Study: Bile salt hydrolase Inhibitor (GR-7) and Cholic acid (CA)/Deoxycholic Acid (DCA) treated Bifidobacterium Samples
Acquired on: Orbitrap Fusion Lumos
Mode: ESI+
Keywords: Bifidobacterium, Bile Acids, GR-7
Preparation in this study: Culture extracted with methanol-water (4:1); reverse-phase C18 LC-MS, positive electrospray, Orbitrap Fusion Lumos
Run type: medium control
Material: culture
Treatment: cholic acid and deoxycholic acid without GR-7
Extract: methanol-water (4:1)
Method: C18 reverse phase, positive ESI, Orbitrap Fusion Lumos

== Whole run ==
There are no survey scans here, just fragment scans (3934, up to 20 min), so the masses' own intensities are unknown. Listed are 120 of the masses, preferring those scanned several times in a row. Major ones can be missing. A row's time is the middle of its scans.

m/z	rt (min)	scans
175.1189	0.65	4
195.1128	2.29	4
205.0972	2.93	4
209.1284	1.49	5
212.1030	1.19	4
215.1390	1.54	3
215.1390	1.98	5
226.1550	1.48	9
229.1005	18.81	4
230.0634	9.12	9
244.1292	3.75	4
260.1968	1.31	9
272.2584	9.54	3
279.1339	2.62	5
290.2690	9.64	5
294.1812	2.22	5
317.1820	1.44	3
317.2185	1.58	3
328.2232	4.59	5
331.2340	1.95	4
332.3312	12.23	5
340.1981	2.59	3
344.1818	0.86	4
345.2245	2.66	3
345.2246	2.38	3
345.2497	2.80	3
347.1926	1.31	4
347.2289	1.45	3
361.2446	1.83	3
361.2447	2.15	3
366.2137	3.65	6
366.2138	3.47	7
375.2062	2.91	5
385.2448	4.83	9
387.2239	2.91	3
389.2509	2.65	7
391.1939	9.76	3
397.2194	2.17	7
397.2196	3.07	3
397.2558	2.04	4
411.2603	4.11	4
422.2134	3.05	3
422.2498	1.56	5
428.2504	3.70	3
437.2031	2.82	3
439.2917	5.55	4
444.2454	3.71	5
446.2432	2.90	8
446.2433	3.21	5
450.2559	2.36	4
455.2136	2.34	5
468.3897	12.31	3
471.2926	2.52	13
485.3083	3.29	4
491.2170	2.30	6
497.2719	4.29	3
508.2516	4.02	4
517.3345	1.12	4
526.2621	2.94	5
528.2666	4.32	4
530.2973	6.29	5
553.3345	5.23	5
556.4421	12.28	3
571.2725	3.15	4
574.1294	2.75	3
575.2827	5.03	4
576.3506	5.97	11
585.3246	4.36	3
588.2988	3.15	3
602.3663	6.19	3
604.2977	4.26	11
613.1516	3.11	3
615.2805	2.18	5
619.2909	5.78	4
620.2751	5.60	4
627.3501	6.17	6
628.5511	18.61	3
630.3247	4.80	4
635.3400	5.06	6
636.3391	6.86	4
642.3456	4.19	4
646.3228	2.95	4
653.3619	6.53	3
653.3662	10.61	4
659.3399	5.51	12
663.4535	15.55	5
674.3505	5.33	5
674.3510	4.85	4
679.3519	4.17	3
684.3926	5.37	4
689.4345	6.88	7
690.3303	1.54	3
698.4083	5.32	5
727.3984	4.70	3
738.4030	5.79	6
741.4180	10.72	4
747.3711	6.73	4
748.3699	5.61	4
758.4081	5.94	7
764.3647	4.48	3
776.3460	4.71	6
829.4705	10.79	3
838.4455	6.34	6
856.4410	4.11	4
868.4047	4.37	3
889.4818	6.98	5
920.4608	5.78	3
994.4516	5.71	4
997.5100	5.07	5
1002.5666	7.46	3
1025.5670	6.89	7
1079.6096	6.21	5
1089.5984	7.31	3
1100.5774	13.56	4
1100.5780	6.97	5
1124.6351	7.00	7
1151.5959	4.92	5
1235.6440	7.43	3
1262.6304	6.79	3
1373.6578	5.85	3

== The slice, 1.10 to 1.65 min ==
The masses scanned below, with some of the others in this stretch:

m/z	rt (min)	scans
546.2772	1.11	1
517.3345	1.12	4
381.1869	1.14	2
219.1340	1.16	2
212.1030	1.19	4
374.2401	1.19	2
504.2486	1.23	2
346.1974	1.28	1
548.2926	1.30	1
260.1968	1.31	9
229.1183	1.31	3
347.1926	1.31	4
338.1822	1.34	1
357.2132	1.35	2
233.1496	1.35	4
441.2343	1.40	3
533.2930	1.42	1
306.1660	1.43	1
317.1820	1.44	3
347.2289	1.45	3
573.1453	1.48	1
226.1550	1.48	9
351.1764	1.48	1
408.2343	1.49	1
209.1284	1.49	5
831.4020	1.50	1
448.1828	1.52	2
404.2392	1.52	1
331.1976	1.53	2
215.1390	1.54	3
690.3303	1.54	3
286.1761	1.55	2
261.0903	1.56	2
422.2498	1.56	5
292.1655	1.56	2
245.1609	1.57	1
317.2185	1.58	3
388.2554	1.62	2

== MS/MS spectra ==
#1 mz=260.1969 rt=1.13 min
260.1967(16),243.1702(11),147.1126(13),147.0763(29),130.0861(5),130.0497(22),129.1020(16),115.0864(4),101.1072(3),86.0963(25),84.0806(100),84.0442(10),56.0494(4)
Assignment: Precursor loses NH3 to 243.1702. Peaks explained: 147.0763 C5H11N2O3+, 86.0963 C5H12N+, 84.0806 C5H10N+. Ion C12H26N3O3+, likely [M+H]+ of C12H25N3O3; structure open. Confidence 1.00. Class: Carboxylic acids and derivatives.
Possible structures for C12H25N3O3 [M+H]+ (probability): Lysyl-Isoleucine, CCC(C)C(NC(=O)C(N)CCCCN)C(=O)O: 0.09; isoleucyl-lysine, CCC(C)C(N)C(=O)NC(CCCCN)C(=O)O: 0.05; H-Lys-Leu-OH, CC(C)CC(NC(=O)C(N)CCCCN)C(=O)O: 0.05; 6-amino-2-(2-aminohexanoylamino)hexanoic acid, CCCCC(N)C(=O)NC(CCCCN)C(=O)O: 0.03; none of these: 0.78

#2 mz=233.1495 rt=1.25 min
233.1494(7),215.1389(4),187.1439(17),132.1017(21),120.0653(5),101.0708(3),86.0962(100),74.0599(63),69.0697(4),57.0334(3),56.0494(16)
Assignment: Precursor loses CH2O2 to 187.1439. Fragments: 187.1439 C9H19N2O2+, 132.1017 C6H14NO2+, 86.0962 C5H12N+, 74.0599 C3H8NO+. Ion C10H21N2O4+, likely [M+H]+ of C10H20N2O4; structure open. Confidence 0.98. Class: Carboxylic acids and derivatives.

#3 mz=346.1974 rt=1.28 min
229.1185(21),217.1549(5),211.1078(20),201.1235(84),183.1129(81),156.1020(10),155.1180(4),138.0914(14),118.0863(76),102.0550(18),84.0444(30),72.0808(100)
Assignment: Fragments: 201.1235 C9H17N2O3+, 183.1129 C9H15N2O2+, 72.0808 C4H10N+. Tentatively Glu-Val-Val, CC(C)C(NC(=O)C(NC(=O)C(N)CCC(=O)O)C(C)C)C(=O)O or a related isomer (C15H27N3O6, [M+H]+). Confidence 0.59. Class: Polypeptides.

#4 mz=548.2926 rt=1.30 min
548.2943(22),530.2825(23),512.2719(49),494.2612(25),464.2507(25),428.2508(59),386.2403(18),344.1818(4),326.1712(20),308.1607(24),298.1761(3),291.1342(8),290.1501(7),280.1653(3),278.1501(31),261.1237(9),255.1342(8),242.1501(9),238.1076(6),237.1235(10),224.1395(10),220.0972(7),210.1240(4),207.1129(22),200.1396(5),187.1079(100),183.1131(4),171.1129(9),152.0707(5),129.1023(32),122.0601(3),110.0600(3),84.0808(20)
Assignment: Precursor loses H2O to 530.2825, 2 H2O to 512.2719, 3 H2O to 494.2612, C6H10O5 to 386.2403. Fragment formulas: 512.2719 C23H38N5O8+, 428.2508 C19H34N5O6+, 187.1079 C8H15N2O3+. Tentative composition C23H42N5O10+. Confidence 0.63.

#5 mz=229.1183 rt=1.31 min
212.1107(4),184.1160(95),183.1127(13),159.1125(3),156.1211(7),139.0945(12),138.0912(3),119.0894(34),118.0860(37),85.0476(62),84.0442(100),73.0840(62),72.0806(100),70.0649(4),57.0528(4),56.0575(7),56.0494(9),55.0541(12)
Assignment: Precursor loses CH2O2 to 183.1127. Ion formula C10H17N2O4+; adduct and structure open. Much of the strong signal is not assigned to this ion.

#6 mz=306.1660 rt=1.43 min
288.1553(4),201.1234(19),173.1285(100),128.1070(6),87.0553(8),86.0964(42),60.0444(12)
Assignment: Fragment formulas: 201.1234 C9H17N2O3+, 173.1285 C8H17N2O2+, 128.1070 C7H14NO+, 87.0553 C3H7N2O+, 86.0964 C5H12N+, 60.0444 C2H6NO+. Ion C12H24N3O6+, likely [M+H]+ of C12H23N3O6; structure open. Confidence 1.00. Class: Polypeptides.
Possible structures for C12H23N3O6 [M+H]+ (probability): Ser-Leu-Ser, CC(C)CC(NC(=O)C(N)CO)C(=O)NC(CO)C(=O)O: 0.16; Ser-Ile-Ser, CCC(C)C(NC(=O)C(N)CO)C(=O)NC(CO)C(=O)O: 0.04; none of these: 0.80

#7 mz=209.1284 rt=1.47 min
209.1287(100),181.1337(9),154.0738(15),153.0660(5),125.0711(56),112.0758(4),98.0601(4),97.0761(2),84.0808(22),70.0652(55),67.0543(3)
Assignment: Peaks explained: 181.1337 C10H17N2O+, 125.0711 C6H9N2O+, 84.0808 C5H10N+, 70.0652 C4H8N+. Ion formula C11H17N2O2+; adduct and structure open. Confidence 0.99. Class: Carboxylic acids and derivatives.

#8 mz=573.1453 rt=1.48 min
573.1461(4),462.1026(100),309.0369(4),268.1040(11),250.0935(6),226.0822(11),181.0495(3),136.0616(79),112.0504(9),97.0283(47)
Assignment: Assigned ions: 462.1026 C15H21N5O10P+, 136.0616 C5H6N5+, 97.0283 C5H5O2+. Ion C19H26N8O11P+, likely [M+H]+ of C19H25N8O11P; structure open. Confidence 0.98. Class: Pyrimidine nucleotides.
Possible structures for C19H25N8O11P [M+H]+ (probability): Nc1ccn(C2OC(COP(=O)(O)OC3C(CO)OC(n4cnc5c(N)ncnc54)C3O)C(O)C2O)c(=O)n1: 0.17; Nc1ccn(C2OC(COP(=O)(O)OC3C(O)C(CO)OC3n3cnc4c(N)ncnc43)C(O)C2O)c(=O)n1: 0.15; Nc1ccn(C2OC(CO)C(O)C2OP(=O)(O)OCC2OC(n3cnc4c(N)ncnc43)C(O)C2O)c(=O)n1: 0.13; CpA, Nc1ccn(C2OC(CO)C(OP(=O)(O)OCC3OC(n4cnc5c(N)ncnc54)C(O)C3O)C2O)c(=O)n1: 0.05; none of these: 0.50

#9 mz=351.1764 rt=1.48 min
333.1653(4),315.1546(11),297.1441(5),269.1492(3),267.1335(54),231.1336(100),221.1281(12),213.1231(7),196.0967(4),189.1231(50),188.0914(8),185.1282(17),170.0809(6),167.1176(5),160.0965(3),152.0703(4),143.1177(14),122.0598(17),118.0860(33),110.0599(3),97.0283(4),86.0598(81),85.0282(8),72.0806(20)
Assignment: Assigned product ions: 267.1335 C13H19N2O4+, 231.1336 C10H19N2O4+, 189.1231 C8H17N2O3+, 118.0860 C5H12NO2+, 86.0598 C4H8NO+, 72.0806 C4H10N+. Ion C14H27N2O8+, likely [M+H]+ of C14H26N2O8; structure open. Confidence 0.88. Class: Carboxylic acids and derivatives.

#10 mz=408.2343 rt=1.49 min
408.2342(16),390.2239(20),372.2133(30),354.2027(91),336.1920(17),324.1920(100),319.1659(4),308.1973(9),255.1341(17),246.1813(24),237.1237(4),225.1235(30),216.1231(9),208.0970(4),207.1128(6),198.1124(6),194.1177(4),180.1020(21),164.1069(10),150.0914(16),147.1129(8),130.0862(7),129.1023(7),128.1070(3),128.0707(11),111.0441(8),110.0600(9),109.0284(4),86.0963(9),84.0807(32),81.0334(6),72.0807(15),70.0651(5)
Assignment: Ion C17H34N3O8+, likely [M+H]+ of C17H33N3O8; structure open. Confidence 0.93. Class: Carboxylic acids and derivatives.

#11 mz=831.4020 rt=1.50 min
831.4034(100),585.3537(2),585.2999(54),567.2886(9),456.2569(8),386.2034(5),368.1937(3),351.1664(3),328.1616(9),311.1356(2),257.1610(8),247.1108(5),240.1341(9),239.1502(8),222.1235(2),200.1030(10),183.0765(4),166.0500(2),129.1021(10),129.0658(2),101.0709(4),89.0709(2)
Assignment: By mass alone: 129.1021 C6H13N2O+, 101.0709 C4H9N2O+.

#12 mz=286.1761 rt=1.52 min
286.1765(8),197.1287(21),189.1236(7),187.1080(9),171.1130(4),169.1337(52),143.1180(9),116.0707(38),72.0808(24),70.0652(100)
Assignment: Assigned ions: 169.1337 C9H17N2O+, 70.0652 C4H8N+. Ion C13H24N3O4+, likely [M+H]+ of C13H23N3O4; structure open. Confidence 0.98.

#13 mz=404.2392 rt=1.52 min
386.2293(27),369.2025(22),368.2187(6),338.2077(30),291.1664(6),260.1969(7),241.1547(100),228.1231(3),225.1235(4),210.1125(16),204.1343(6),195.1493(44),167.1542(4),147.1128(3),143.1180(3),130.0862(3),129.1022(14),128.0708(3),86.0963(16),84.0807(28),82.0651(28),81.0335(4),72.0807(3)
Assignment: Fragments: 338.2077 C17H28N3O4+, 241.1547 C12H21N2O3+, 195.1493 C11H19N2O+. Ion formula C18H34N3O7+; adduct and structure open. Confidence 0.97. Class: Carboxylic acids and derivatives.

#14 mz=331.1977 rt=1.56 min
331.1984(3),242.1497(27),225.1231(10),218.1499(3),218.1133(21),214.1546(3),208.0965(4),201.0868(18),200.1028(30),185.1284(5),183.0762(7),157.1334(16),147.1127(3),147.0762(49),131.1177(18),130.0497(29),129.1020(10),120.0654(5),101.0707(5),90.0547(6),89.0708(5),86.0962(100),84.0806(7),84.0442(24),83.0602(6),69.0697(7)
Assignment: Fragment formulas: 200.1028 C8H14N3O3+, 147.0762 C5H11N2O3+, 130.0497 C5H8NO3+, 86.0962 C5H12N+. Tentatively Ile-Ala-Gln, CCC(C)C(N)C(=O)NC(C)C(=O)NC(CCC(N)=O)C(=O)O or a related isomer (C14H26N4O5, [M+H]+). Confidence 0.51. Class: Polypeptides.
Possible structures for C14H26N4O5 [M+H]+ (probability): Ile-Ala-Gln, CCC(C)C(N)C(=O)NC(C)C(=O)NC(CCC(N)=O)C(=O)O: 0.38; none of these: 0.62

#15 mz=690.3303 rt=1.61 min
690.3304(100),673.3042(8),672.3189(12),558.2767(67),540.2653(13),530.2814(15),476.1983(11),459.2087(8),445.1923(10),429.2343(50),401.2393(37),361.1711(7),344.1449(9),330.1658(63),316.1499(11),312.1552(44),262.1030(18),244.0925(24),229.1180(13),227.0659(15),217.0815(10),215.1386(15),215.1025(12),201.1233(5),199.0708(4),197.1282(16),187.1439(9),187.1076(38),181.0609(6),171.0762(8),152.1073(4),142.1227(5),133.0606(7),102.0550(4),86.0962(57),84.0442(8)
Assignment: Fragments: 558.2767 C24H40N5O10+, 330.1658 C14H24N3O6+, 86.0962 C5H12N+. Ion C28H48N7O13+, likely [M+H]+ of C28H47N7O13; structure open. Confidence 0.99.

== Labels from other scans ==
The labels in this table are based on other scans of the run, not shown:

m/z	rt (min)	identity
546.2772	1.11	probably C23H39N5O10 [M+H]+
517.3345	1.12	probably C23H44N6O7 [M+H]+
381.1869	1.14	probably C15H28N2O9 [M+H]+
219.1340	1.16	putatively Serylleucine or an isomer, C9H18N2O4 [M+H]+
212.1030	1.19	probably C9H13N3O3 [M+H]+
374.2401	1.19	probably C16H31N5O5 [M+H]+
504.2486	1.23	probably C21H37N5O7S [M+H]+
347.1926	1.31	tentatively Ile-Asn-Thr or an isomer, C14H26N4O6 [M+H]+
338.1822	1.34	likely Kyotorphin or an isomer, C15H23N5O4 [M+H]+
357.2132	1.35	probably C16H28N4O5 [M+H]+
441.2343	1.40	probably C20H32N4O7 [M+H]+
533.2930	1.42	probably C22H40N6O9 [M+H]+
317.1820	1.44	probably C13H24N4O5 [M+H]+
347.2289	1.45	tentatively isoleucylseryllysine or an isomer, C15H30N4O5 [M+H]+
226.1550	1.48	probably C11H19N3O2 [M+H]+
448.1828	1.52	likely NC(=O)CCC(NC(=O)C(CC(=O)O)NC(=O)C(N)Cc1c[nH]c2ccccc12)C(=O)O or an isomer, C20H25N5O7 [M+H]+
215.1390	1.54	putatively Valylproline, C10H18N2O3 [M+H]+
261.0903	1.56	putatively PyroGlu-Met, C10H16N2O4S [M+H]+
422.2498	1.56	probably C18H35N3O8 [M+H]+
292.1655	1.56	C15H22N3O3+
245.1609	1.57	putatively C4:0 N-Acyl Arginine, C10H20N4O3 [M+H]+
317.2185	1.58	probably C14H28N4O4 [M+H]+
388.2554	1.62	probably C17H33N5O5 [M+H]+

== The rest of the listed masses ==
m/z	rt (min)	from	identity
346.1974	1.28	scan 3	tentatively Glu-Val-Val or an isomer, C15H27N3O6 [M+H]+
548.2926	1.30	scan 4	tentatively C23H42N5O10+
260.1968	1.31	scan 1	probably C12H25N3O3 [M+H]+
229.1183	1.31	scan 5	probably C10H17N2O4+ (the spectrum may be mixed)
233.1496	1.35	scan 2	probably C10H20N2O4 [M+H]+
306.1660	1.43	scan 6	probably C12H23N3O6 [M+H]+
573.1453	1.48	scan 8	probably C19H25N8O11P [M+H]+
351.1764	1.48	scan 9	probably C14H26N2O8 [M+H]+
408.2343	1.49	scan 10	probably C17H33N3O8 [M+H]+
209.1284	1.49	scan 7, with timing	probably [M+H-NH3]+ of the molecule that gives 226.1550 (C11H19N3O2)
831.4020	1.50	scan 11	unlabelled
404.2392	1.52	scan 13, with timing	probably [M+H-H2O]+ of the molecule that gives 422.2498 (C18H35N3O8)
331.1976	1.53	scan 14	tentatively Ile-Ala-Gln or an isomer, C14H26N4O5 [M+H]+
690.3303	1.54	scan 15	probably C28H47N7O13 [M+H]+
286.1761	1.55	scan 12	probably C13H23N3O4 [M+H]+

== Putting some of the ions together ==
- At 1.48 min, 2 masses probably come from one molecule, C11H19N3O2: 226.1550 [M+H]+ and 209.1284 [M+H-NH3]+.
- At 1.56 min, 2 masses probably come from one molecule, C18H35N3O8: 422.2498 [M+H]+ and 404.2392 [M+H-H2O]+.